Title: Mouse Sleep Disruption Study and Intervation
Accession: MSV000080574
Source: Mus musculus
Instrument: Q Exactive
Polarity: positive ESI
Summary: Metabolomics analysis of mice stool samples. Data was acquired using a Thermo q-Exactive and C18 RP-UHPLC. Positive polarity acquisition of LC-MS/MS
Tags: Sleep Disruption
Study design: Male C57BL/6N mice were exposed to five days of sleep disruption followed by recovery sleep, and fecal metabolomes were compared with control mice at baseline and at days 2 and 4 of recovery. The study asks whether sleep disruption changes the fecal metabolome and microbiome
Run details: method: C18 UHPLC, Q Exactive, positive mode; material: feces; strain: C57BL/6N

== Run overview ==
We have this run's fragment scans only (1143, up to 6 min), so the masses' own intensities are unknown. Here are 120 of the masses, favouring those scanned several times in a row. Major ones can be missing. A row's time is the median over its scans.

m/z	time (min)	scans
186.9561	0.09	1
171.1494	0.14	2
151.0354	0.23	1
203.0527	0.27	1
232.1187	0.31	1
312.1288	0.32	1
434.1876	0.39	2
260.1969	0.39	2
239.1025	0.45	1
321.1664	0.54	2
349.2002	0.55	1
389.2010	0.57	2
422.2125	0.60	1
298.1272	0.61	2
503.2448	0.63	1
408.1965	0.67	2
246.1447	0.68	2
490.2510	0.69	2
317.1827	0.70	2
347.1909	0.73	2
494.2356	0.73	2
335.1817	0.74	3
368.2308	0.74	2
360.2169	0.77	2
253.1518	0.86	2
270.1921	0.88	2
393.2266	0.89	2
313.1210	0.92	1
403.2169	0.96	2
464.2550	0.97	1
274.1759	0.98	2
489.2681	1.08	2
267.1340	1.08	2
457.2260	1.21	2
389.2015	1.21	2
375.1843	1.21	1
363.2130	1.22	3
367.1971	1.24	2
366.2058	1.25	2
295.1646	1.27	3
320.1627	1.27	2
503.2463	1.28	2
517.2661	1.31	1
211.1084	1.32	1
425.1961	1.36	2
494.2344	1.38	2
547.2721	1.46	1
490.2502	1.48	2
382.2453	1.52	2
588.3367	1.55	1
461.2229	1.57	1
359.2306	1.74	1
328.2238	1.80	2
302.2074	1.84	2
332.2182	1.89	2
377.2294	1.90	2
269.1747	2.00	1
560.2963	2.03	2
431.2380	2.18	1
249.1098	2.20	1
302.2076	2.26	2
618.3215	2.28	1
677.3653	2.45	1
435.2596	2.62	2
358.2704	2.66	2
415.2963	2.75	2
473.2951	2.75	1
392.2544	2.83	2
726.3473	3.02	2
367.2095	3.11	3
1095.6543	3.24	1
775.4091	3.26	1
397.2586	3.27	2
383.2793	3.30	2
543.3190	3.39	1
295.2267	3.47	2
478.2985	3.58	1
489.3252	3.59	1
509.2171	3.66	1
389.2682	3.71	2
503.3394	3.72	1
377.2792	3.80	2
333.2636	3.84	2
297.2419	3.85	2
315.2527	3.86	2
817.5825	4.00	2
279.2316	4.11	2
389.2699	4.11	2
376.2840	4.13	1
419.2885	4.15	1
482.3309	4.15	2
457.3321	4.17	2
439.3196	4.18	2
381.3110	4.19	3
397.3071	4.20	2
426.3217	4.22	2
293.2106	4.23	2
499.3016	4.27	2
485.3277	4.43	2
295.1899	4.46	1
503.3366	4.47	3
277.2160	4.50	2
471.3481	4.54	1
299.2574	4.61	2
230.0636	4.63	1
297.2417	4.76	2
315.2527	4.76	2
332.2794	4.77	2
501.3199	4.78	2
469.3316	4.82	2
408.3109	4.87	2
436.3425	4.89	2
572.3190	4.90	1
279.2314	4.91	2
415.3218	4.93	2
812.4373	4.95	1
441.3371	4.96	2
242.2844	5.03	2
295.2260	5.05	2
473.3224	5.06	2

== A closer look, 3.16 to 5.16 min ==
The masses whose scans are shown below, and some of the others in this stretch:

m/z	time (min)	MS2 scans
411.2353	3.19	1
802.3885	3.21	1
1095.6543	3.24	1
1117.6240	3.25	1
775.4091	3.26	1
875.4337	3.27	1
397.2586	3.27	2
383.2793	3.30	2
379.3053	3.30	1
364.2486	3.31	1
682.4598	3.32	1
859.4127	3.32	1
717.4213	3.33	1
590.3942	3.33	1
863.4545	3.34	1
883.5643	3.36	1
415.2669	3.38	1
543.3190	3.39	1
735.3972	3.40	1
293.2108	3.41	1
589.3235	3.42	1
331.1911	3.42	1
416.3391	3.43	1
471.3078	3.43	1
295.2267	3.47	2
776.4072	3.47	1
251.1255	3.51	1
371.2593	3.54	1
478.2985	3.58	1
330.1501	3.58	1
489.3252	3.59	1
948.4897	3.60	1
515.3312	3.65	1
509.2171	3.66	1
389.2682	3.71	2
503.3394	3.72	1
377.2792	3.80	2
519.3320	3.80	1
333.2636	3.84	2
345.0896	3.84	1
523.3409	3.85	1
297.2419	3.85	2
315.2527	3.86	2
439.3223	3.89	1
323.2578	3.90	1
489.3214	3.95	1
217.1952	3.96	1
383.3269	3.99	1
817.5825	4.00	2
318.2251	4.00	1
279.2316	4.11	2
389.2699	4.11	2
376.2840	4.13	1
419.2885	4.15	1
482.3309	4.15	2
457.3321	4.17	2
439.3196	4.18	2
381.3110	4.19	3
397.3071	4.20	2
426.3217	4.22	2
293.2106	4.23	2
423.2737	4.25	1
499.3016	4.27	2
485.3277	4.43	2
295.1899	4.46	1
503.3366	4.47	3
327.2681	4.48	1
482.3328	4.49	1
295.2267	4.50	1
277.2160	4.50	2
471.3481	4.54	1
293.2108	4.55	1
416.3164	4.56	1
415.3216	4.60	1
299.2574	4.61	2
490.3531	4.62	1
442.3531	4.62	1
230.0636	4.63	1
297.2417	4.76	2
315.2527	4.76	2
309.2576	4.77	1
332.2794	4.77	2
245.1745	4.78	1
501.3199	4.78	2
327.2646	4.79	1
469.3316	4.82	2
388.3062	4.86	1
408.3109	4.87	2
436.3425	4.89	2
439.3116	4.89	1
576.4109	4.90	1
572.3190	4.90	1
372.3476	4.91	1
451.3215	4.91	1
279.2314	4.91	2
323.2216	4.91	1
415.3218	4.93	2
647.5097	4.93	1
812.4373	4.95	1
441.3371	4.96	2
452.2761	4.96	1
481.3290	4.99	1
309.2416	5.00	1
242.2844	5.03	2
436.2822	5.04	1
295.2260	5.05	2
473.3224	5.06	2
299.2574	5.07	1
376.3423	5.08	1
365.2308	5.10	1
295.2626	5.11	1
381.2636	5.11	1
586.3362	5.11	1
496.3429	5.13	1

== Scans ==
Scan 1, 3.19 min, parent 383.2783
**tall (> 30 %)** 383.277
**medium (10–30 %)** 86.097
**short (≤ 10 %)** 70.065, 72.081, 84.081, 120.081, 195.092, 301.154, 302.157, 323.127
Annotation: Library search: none. No confident formula. Fragments with one fitting formula: 86.097 C5H12N+, 84.081 C5H10N+, 72.081 C4H10N+, 70.065 C4H8N+. Often a marker: 86.097 (leucine or isoleucine immonium), 84.081 (lysine or pipecolate immonium), 70.065 (proline immonium); isomers are possible.

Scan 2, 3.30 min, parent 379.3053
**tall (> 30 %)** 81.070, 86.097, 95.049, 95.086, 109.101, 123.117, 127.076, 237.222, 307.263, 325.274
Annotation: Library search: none. No confident formula. Mass differences fit 3 H2O to 325.274. Fragments with one fitting formula: 127.076 C7H11O2+, 123.117 C9H15+, 109.101 C8H13+, 95.086 C7H11+, 95.049 C6H7O+, 86.097 C5H12N+, 81.070 C6H9+. Often a marker: 86.097 (leucine or isoleucine immonium); isomers are possible.

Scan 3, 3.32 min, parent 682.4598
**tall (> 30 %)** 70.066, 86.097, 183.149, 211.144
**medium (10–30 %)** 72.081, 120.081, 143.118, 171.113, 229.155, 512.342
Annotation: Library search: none. No confident formula. Fragments with one fitting formula: 171.113 C8H15N2O2+, 86.097 C5H12N+, 72.081 C4H10N+, 70.066 C4H8N+. Often a marker: 86.097 (leucine or isoleucine immonium), 70.066 (proline immonium); isomers are possible.

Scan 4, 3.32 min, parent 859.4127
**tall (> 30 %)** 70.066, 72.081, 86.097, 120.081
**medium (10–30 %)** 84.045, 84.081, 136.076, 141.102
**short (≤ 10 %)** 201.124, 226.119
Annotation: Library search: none. No confident formula. Fragments with one fitting formula: 136.076 C8H10NO+, 86.097 C5H12N+, 84.081 C5H10N+, 84.045 C4H6NO+, 72.081 C4H10N+, 70.066 C4H8N+. Often a marker: 136.076 (tyrosine immonium), 86.097 (leucine or isoleucine immonium), 70.066 (proline immonium); isomers are possible.

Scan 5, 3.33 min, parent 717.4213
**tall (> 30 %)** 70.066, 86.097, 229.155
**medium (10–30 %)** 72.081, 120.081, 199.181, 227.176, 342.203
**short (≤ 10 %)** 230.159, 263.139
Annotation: Likely formula C36H56N6O9 ([M+H]+, ion C36H57N6O9+). Confidence 0.80.
Annotated peaks:
  70.066 C4H8N+
  72.081 C4H10N+
  86.097 C5H12N+
  199.181 C11H23N2O+
  227.176 C12H23N2O2+
  229.155 C11H21N2O3+
  263.139 C14H19N2O3+
  342.203 C16H28N3O5+

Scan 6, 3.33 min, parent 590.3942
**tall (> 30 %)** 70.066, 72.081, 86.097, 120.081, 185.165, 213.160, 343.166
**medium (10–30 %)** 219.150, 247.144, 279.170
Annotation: Tentative composition C31H52N5O6+. This scan alone may not settle the call. Confidence 0.73.
Annotated peaks:
  70.066 C4H8N+
  72.081 C4H10N+
  86.097 C5H12N+
  185.165 C10H21N2O+
  213.160 C11H21N2O2+
  219.150 C13H19N2O+
  247.144 C14H19N2O2+
  279.170 C15H23N2O3+
  343.166 C19H23N2O4+

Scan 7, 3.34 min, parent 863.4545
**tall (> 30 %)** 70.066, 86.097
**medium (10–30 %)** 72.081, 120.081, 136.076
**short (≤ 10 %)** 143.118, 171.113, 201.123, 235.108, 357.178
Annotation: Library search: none. No confident formula. Fragments with one fitting formula: 143.118 C7H15N2O+, 136.076 C8H10NO+, 86.097 C5H12N+, 72.081 C4H10N+, 70.066 C4H8N+. Often a marker: 86.097 (leucine or isoleucine immonium), 70.066 (proline immonium); isomers are possible.

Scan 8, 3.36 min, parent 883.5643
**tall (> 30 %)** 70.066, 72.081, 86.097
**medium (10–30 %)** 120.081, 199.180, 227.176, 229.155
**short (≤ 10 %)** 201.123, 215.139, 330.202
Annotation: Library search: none. No confident formula. Fragments with one fitting formula: 86.097 C5H12N+, 72.081 C4H10N+, 70.066 C4H8N+. Often a marker: 86.097 (leucine or isoleucine immonium), 70.066 (proline immonium); isomers are possible.

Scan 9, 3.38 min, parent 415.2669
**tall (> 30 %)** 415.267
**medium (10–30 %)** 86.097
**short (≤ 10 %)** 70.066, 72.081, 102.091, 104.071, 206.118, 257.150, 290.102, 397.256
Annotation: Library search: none. No confident formula. Mass differences fit H2O to 397.256. Fragments with one fitting formula: 104.071 C4H10NO2+, 86.097 C5H12N+, 72.081 C4H10N+, 70.066 C4H8N+. Often a marker: 86.097 (leucine or isoleucine immonium), 70.066 (proline immonium); isomers are possible.

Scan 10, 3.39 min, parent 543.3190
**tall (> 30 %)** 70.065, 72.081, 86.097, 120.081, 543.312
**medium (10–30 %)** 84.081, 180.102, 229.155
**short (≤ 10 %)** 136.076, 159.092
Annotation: Tentative composition C29H43N4O6+. Another ion of the same compound would help confirm this. Confidence 0.69.
Annotated peaks:
  70.065 C4H8N+
  72.081 C4H10N+
  84.081 C5H10N+
  86.097 C5H12N+
  136.076 C8H10NO+
  159.092 C10H11N2+
  180.102 C10H14NO2+
  229.155 C11H21N2O3+
  543.312 C29H43N4O6+ precursor

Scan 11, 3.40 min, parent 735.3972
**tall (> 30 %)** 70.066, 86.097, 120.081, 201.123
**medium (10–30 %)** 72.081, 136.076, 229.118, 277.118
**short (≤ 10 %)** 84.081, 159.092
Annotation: Likely formula C35H54N6O11 ([M+H]+, ion C35H55N6O11+). This scan alone may not settle the call. Confidence 0.77.
Annotated peaks:
  70.066 C4H8N+
  72.081 C4H10N+
  84.081 C5H10N+
  86.097 C5H12N+
  136.076 C8H10NO+
  159.092 C10H11N2+
  201.123 C9H17N2O3+
  229.118 C10H17N2O4+
  277.118 C14H17N2O4+

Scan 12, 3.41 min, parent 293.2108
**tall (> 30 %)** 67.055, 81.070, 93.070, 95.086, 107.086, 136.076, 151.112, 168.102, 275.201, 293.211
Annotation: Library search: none. No confident formula. Mass differences fit H2O to 275.201. Fragments with one fitting formula: 151.112 C10H15O+, 107.086 C8H11+, 95.086 C7H11+, 93.070 C7H9+, 81.070 C6H9+, 67.055 C5H7+.

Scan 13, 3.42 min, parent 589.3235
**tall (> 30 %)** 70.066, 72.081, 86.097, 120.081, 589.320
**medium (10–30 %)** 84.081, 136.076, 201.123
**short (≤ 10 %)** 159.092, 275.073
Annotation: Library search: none. No confident formula. Fragments with one fitting formula: 159.092 C10H11N2+, 136.076 C8H10NO+, 86.097 C5H12N+, 84.081 C5H10N+, 72.081 C4H10N+, 70.066 C4H8N+. Often a marker: 86.097 (leucine or isoleucine immonium), 70.066 (proline immonium); isomers are possible.

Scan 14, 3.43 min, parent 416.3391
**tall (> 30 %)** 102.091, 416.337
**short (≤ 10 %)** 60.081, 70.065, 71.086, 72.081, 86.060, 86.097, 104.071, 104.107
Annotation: Tentative composition C23H46NO5+. This scan alone may not settle the call. Confidence 0.66.
Annotated peaks:
  60.081 C3H10N+
  70.065 C4H8N+
  71.086 C5H11+
  72.081 C4H10N+
  86.060 C4H8NO+
  86.097 C5H12N+
  102.091 C5H12NO+
  104.071 C4H10NO2+
  104.107 C5H14NO+
  416.337 C23H46NO5+ precursor

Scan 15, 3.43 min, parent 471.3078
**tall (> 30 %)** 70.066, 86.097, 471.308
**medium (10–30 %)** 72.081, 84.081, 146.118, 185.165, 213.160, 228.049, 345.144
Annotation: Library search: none. Tentative formulas, best first: C24H43N2O7+ 0.32. Fragments with one fitting formula: 86.097 C5H12N+, 84.081 C5H10N+, 72.081 C4H10N+, 70.066 C4H8N+. Often a marker: 86.097 (leucine or isoleucine immonium), 70.066 (proline immonium); isomers are possible.

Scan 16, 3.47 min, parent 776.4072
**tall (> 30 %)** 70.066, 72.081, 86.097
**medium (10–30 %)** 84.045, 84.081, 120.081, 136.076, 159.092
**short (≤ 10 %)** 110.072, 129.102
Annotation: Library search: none. No confident formula. Fragments with one fitting formula: 159.092 C10H11N2+, 86.097 C5H12N+, 84.081 C5H10N+, 84.045 C4H6NO+, 72.081 C4H10N+, 70.066 C4H8N+. Often a marker: 86.097 (leucine or isoleucine immonium), 70.066 (proline immonium); isomers are possible.

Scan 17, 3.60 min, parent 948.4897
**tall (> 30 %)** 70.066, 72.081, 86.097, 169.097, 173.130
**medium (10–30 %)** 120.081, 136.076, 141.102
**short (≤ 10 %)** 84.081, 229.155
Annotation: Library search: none. No confident formula. Fragments with one fitting formula: 169.097 C8H13N2O2+, 86.097 C5H12N+, 84.081 C5H10N+, 72.081 C4H10N+, 70.066 C4H8N+. Often a marker: 86.097 (leucine or isoleucine immonium), 70.066 (proline immonium); isomers are possible.

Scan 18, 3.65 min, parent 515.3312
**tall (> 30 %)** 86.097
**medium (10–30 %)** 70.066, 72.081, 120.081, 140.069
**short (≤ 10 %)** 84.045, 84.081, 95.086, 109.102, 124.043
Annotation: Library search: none. No confident formula. Fragments with one fitting formula: 109.102 C8H13+, 95.086 C7H11+, 86.097 C5H12N+, 84.081 C5H10N+, 84.045 C4H6NO+, 72.081 C4H10N+, 70.066 C4H8N+. Often a marker: 86.097 (leucine or isoleucine immonium), 70.066 (proline immonium); isomers are possible.

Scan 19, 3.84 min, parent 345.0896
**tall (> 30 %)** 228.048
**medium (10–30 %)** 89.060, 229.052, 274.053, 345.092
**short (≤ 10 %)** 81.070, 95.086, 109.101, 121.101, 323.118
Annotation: Tentative composition C17H17N2O4S+. This scan alone may not settle the call. Confidence 0.72.
Annotated peaks:
  81.070 C6H9+
  95.086 C7H11+
  121.101 C9H13+
  228.048 C13H10NOS+
  274.053 C14H12NO3S+
  345.092 C17H17N2O4S+ precursor

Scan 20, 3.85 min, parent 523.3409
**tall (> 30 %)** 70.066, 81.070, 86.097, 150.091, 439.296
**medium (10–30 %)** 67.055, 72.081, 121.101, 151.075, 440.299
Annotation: Tentative composition C28H47N2O7+. Confidence 0.88.
Annotated peaks:
  67.055 C5H7+
  70.066 C4H8N+
  72.081 C4H10N+
  81.070 C6H9+
  86.097 C5H12N+
  121.101 C9H13+
  150.091 C9H12NO+
  151.075 C9H11O2+
  439.296 C27H39N2O3+

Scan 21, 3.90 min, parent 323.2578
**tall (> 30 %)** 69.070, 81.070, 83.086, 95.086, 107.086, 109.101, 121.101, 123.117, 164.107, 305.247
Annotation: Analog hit: FA 20:4 | [M+H]+ | delta +18.0106 | +H2O. Ion formula C20H35O3+. Probably water added: a hydrated form, or a less dehydrated ion of the same compound; the site is not known. Treat the relationship as a lead only.
Annotated peaks:
  69.070 C5H9+
  81.070 C6H9+
  83.086 C6H11+
  95.086 C7H11+
  107.086 C8H11+
  109.101 C8H13+
  121.101 C9H13+
  123.117 C9H15+
  305.247 C20H33O2+

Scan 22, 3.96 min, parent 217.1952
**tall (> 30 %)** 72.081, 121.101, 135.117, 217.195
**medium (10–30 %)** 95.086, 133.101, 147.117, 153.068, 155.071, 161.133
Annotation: Composition C16H25+; not identified further. Confidence 0.92.
Annotated peaks:
  95.086 C7H11+
  121.101 C9H13+
  133.101 C10H13+
  135.117 C10H15+
  147.117 C11H15+
  161.133 C12H17+
  217.195 C16H25+ precursor

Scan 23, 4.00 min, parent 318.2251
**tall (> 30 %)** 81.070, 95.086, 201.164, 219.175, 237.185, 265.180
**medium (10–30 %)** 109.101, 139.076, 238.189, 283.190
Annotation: Likely formula C16H28O5 ([M+NH4]+, ion C16H32NO5+). Confidence 0.99.
Annotated peaks:
  81.070 C6H9+
  95.086 C7H11+
  109.101 C8H13+
  139.076 C8H11O2+
  201.164 C15H21+
  219.175 C15H23O+
  237.185 C15H25O2+
  265.180 C16H25O3+
  283.190 C16H27O4+

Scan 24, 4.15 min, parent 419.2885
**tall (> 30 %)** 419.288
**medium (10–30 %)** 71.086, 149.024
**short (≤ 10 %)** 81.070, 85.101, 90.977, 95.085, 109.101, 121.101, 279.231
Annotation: Composition C22H40N2NaO4+; not identified further. Another ion of the same compound would help confirm this. Confidence 0.91.
Annotated peaks:
  71.086 C5H11+
  81.070 C6H9+
  85.101 C6H13+
  95.085 C7H11+
  109.101 C8H13+
  121.101 C9H13+
  149.024 C8H5O3+
  279.231 C18H31O2+
  419.288 C22H40N2NaO4+ precursor

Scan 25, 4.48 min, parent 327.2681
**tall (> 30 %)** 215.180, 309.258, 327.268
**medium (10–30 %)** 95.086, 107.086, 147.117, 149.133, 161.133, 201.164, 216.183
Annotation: Composition C23H35O+; not identified further. Confidence 1.00.
Annotated peaks:
  95.086 C7H11+
  107.086 C8H11+
  147.117 C11H15+
  149.133 C11H17+
  161.133 C12H17+
  201.164 C15H21+
  215.180 C16H23+
  309.258 C23H33+
  327.268 C23H35O+ precursor

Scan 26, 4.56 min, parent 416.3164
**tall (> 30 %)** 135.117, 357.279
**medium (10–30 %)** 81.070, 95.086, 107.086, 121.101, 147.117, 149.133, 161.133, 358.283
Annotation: Composition C26H42NO3+; not identified further. Confidence 0.96.
Annotated peaks:
  81.070 C6H9+
  95.086 C7H11+
  107.086 C8H11+
  121.101 C9H13+
  135.117 C10H15+
  147.117 C11H15+
  149.133 C11H17+
  161.133 C12H17+
  357.279 C24H37O2+

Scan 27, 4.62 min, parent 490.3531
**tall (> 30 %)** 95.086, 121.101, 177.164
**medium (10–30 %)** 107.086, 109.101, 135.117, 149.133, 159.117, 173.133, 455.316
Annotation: Composition C27H49NNaO5+; not identified further. Another ion of the same compound would help confirm this. Confidence 0.91.
Annotated peaks:
  95.086 C7H11+
  107.086 C8H11+
  109.101 C8H13+
  121.101 C9H13+
  135.117 C10H15+
  149.133 C11H17+
  159.117 C12H15+
  173.133 C13H17+
  177.164 C13H21+

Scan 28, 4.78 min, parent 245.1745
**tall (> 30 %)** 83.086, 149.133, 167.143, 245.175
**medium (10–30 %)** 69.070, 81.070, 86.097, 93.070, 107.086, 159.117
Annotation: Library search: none. No confident formula. Fragments with one fitting formula: 86.097 C5H12N+, 83.086 C6H11+, 81.070 C6H9+, 69.070 C5H9+. Often a marker: 86.097 (leucine or isoleucine immonium); isomers are possible.

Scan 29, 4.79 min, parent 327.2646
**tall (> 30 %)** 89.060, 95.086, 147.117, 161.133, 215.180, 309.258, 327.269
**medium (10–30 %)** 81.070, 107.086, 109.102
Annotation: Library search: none. No confident formula. Fragments with one fitting formula: 161.133 C12H17+, 147.117 C11H15+, 109.102 C8H13+, 107.086 C8H11+, 95.086 C7H11+, 89.060 C4H9O2+, 81.070 C6H9+. Often a marker: 89.060 (polyethylene glycol unit); isomers are possible.

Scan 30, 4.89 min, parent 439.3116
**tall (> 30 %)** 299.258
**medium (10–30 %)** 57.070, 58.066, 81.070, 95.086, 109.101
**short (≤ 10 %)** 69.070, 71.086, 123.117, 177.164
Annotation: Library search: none. No confident formula. Fragments with one fitting formula: 123.117 C9H15+, 109.101 C8H13+, 95.086 C7H11+, 81.070 C6H9+, 71.086 C5H11+, 69.070 C5H9+, 58.066 C3H8N+, 57.070 C4H9+.

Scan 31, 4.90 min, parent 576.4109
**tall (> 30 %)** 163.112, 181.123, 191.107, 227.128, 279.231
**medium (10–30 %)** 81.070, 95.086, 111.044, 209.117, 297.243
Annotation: Likely formula C30H54O9 ([M+NH4]+, ion C30H58NO9+). Confidence 0.97.
Annotated peaks:
  81.070 C6H9+
  95.086 C7H11+
  111.044 C6H7O2+
  163.112 C11H15O+
  181.123 C11H17O2+
  191.107 C12H15O2+
  209.117 C12H17O3+
  227.128 C12H19O4+
  279.231 C18H31O2+
  297.243 C18H33O3+

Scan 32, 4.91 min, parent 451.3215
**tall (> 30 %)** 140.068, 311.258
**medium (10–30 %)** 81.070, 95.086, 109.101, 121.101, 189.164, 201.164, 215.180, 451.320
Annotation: Composition C30H43O3+; not identified further. Confidence 1.00.
Annotated peaks:
  81.070 C6H9+
  95.086 C7H11+
  109.101 C8H13+
  121.101 C9H13+
  189.164 C14H21+
  201.164 C15H21+
  215.180 C16H23+
  311.258 C19H35O3+
  451.320 C30H43O3+ precursor

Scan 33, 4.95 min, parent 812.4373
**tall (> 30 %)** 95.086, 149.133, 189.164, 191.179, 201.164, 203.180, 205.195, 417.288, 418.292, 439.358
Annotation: Composition C41H66NO15+; not identified further. Confidence 0.95. Class: Prenol lipids.
Annotated peaks:
  95.086 C7H11+
  149.133 C11H17+
  189.164 C14H21+
  191.179 C14H23+
  201.164 C15H21+
  203.180 C15H23+
  205.195 C15H25+
  417.288 C25H39NO4+•
  439.358 C30H47O2+

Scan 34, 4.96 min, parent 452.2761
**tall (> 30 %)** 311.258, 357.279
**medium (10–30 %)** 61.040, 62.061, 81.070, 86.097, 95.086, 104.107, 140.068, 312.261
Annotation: Composition C21H43NO7P+; not identified further. Confidence 1.00. Class: Glycerophospholipids.
Annotated peaks:
  62.061 C2H8NO+
  81.070 C6H9+
  86.097 C5H12N+
  95.086 C7H11+
  104.107 C5H14NO+
  311.258 C19H35O3+

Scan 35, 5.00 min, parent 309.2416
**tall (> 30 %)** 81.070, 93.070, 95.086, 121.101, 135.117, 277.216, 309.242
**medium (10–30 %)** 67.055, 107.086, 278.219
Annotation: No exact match. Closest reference: FA 18:1;O methyl ester ([M+H-H2O]+ 295.2632), shifted by +13.9793 (+O -H2). That gives C19H33O3+. The link is tentative.
Annotated peaks:
  67.055 C5H7+
  81.070 C6H9+
  93.070 C7H9+
  95.086 C7H11+
  107.086 C8H11+
  121.101 C9H13+
  135.117 C10H15+
  277.216 C18H29O2+
  309.242 C19H33O3+ precursor

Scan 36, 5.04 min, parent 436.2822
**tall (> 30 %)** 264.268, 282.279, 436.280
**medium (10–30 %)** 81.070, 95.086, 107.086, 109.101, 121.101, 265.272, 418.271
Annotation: A weak lead: LPE O-16:2, C21H42NO6P, [M+H]+. Confidence 0.66.
Annotated peaks:
  81.070 C6H9+
  95.086 C7H11+
  107.086 C8H11+
  109.101 C8H13+
  121.101 C9H13+
  264.268 C18H34N+
  282.279 C18H36NO+
  418.271 C21H41NO5P+
  436.280 C21H43NO6P+ precursor

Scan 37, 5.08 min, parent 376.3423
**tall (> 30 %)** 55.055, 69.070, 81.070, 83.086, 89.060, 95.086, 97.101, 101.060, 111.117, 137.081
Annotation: Likely formula C21H42O4 ([M+NH4]+, ion C21H46NO4+). Confidence 0.91.
Annotated peaks:
  55.055 C4H7+
  69.070 C5H9+
  81.070 C6H9+
  83.086 C6H11+
  95.086 C7H11+
  97.101 C7H13+
  101.060 C5H9O2+
  111.117 C8H15+
  137.081 C5H13O4+

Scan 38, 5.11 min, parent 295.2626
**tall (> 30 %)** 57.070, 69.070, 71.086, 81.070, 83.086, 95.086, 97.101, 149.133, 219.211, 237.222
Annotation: Composition C19H35O2+; not identified further. Confidence 1.00.
Annotated peaks:
  57.070 C4H9+
  69.070 C5H9+
  71.086 C5H11+
  81.070 C6H9+
  83.086 C6H11+
  95.086 C7H11+
  97.101 C7H13+
  149.133 C11H17+
  219.211 C16H27+
  237.222 C16H29O+

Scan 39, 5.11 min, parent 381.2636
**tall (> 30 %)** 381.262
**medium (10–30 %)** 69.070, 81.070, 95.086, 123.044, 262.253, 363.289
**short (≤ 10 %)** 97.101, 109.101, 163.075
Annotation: Tentative composition C20H38NaO5+. Another ion of the same compound would help confirm this. Confidence 0.81.
Annotated peaks:
  69.070 C5H9+
  81.070 C6H9+
  95.086 C7H11+
  97.101 C7H13+
  109.101 C8H13+
  123.044 C7H7O2+
  163.075 C10H11O2+
  381.262 C20H38NaO5+ precursor

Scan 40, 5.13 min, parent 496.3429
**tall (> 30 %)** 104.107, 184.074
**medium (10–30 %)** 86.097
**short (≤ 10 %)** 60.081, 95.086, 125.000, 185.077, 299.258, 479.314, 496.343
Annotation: [M+H]+ of LPC 16:0, C24H50NO7P; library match, given at the level the spectrum supports.
Annotated peaks:
  60.081 C3H10N+
  86.097 C5H12N+
  104.107 C5H14NO+
  125.000 C2H6O4P+
  184.074 C5H15NO4P+
  496.343 C24H51NO7P+ precursor

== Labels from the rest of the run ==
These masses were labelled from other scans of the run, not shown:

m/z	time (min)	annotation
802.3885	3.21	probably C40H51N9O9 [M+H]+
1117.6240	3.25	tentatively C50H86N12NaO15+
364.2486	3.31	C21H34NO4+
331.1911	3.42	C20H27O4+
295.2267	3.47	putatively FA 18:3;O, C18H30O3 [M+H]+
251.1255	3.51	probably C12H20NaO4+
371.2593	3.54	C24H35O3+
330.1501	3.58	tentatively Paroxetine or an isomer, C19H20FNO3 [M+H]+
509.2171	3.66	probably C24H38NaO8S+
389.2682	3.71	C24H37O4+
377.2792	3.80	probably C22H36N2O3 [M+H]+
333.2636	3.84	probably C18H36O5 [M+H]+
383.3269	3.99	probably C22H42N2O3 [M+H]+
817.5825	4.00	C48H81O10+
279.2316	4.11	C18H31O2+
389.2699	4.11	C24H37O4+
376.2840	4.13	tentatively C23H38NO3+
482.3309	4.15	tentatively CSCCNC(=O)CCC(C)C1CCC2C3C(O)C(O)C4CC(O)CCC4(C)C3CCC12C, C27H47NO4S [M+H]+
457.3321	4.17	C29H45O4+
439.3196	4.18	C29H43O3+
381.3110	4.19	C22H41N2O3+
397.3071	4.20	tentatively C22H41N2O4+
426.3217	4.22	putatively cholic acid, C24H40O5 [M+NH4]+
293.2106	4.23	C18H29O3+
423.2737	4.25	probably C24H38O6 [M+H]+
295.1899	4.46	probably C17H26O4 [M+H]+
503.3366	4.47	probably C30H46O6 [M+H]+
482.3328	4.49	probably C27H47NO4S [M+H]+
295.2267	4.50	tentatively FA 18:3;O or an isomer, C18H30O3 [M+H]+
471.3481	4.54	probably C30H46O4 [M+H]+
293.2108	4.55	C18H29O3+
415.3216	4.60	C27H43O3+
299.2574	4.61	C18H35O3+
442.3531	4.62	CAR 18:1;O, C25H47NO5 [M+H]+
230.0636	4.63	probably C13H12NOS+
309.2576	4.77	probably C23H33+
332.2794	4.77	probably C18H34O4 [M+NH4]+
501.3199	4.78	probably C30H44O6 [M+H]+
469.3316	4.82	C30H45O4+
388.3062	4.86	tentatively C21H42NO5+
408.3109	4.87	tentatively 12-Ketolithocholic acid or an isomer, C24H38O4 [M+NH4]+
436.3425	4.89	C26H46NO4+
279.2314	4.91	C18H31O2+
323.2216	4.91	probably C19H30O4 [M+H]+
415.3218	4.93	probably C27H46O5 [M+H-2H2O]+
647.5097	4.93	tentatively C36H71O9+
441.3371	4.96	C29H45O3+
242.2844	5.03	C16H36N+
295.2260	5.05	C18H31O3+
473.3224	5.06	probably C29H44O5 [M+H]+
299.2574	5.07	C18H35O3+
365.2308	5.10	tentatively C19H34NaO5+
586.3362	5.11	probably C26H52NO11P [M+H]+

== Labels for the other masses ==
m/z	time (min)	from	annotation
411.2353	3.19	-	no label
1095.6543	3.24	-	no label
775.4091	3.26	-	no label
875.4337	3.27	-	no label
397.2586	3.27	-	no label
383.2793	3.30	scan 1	no label
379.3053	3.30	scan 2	no label
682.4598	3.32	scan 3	no label
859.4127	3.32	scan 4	no label
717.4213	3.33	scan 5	probably C36H56N6O9 [M+H]+
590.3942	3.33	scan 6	tentatively C31H52N5O6+
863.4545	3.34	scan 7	no label
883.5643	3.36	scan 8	no label
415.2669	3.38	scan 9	no label
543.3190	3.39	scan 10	tentatively C29H43N4O6+
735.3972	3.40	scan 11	probably C35H54N6O11 [M+H]+
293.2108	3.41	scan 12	no label
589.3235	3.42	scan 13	no label
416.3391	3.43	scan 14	tentatively C23H46NO5+
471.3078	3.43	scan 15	no label
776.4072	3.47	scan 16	no label
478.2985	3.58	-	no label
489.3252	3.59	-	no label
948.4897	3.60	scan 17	no label
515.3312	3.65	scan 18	no label
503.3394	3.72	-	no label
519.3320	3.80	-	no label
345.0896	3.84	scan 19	tentatively C17H17N2O4S+
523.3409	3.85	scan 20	tentatively C28H47N2O7+
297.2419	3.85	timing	probably [M+H-2H2O]+ of the molecule that gives 333.2636 (C18H36O5)
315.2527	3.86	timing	probably [M+H-H2O]+ of the molecule that gives 333.2636 (C18H36O5)
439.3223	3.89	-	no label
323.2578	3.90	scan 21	C20H35O3+
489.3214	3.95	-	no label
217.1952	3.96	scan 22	C16H25+
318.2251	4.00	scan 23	probably C16H28O5 [M+NH4]+
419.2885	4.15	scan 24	probably C22H40N2NaO4+
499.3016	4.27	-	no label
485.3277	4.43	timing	probably [M+H-H2O]+ of the molecule that gives 503.3366 (C30H46O6)
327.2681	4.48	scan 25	C23H35O+
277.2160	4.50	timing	probably [M+H-H2O]+ of the molecule that gives 295.2267 (tentatively FA 18:3;O or an isomer)
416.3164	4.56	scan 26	C26H42NO3+
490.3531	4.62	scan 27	probably C27H49NNaO5+
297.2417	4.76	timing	probably [M+H-H2O]+ of the molecule that gives 332.2794 (C18H34O4)
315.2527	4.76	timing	probably [M+H]+ of the molecule that gives 332.2794 (C18H34O4)
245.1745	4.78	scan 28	no label
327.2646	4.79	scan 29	no label
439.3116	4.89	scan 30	no label
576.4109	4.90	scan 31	probably C30H54O9 [M+NH4]+
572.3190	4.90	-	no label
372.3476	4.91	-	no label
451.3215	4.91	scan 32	C30H43O3+
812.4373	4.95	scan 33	C41H66NO15+
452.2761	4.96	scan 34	C21H43NO7P+
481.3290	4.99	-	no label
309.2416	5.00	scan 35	C19H33O3+
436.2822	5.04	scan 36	tentatively LPE O-16:2, C21H42NO6P [M+H]+
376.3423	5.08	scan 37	probably C21H42O4 [M+NH4]+
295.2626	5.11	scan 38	C19H35O2+
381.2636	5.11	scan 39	tentatively C20H38NaO5+
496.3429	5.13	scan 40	putatively LPC 16:0, C24H50NO7P [M+H]+

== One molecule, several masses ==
- At 3.84 min, 3 masses probably come from one molecule, C18H36O5: 333.2636 [M+H]+, 315.2527 [M+H-H2O]+ and 297.2419 [M+H-2H2O]+.
- At 4.47 min, 2 masses probably come from one molecule, C30H46O6: 503.3366 [M+H]+ and 485.3277 [M+H-H2O]+.
- At 4.50 min, 2 masses probably come from one molecule, tentatively FA 18:3;O or an isomer (C18H30O3): 295.2267 [M+H]+ and 277.2160 [M+H-H2O]+.
- At 4.77 min, 3 masses probably come from one molecule, C18H34O4: 332.2794 [M+NH4]+, 315.2527 [M+H]+ and 297.2417 [M+H-H2O]+.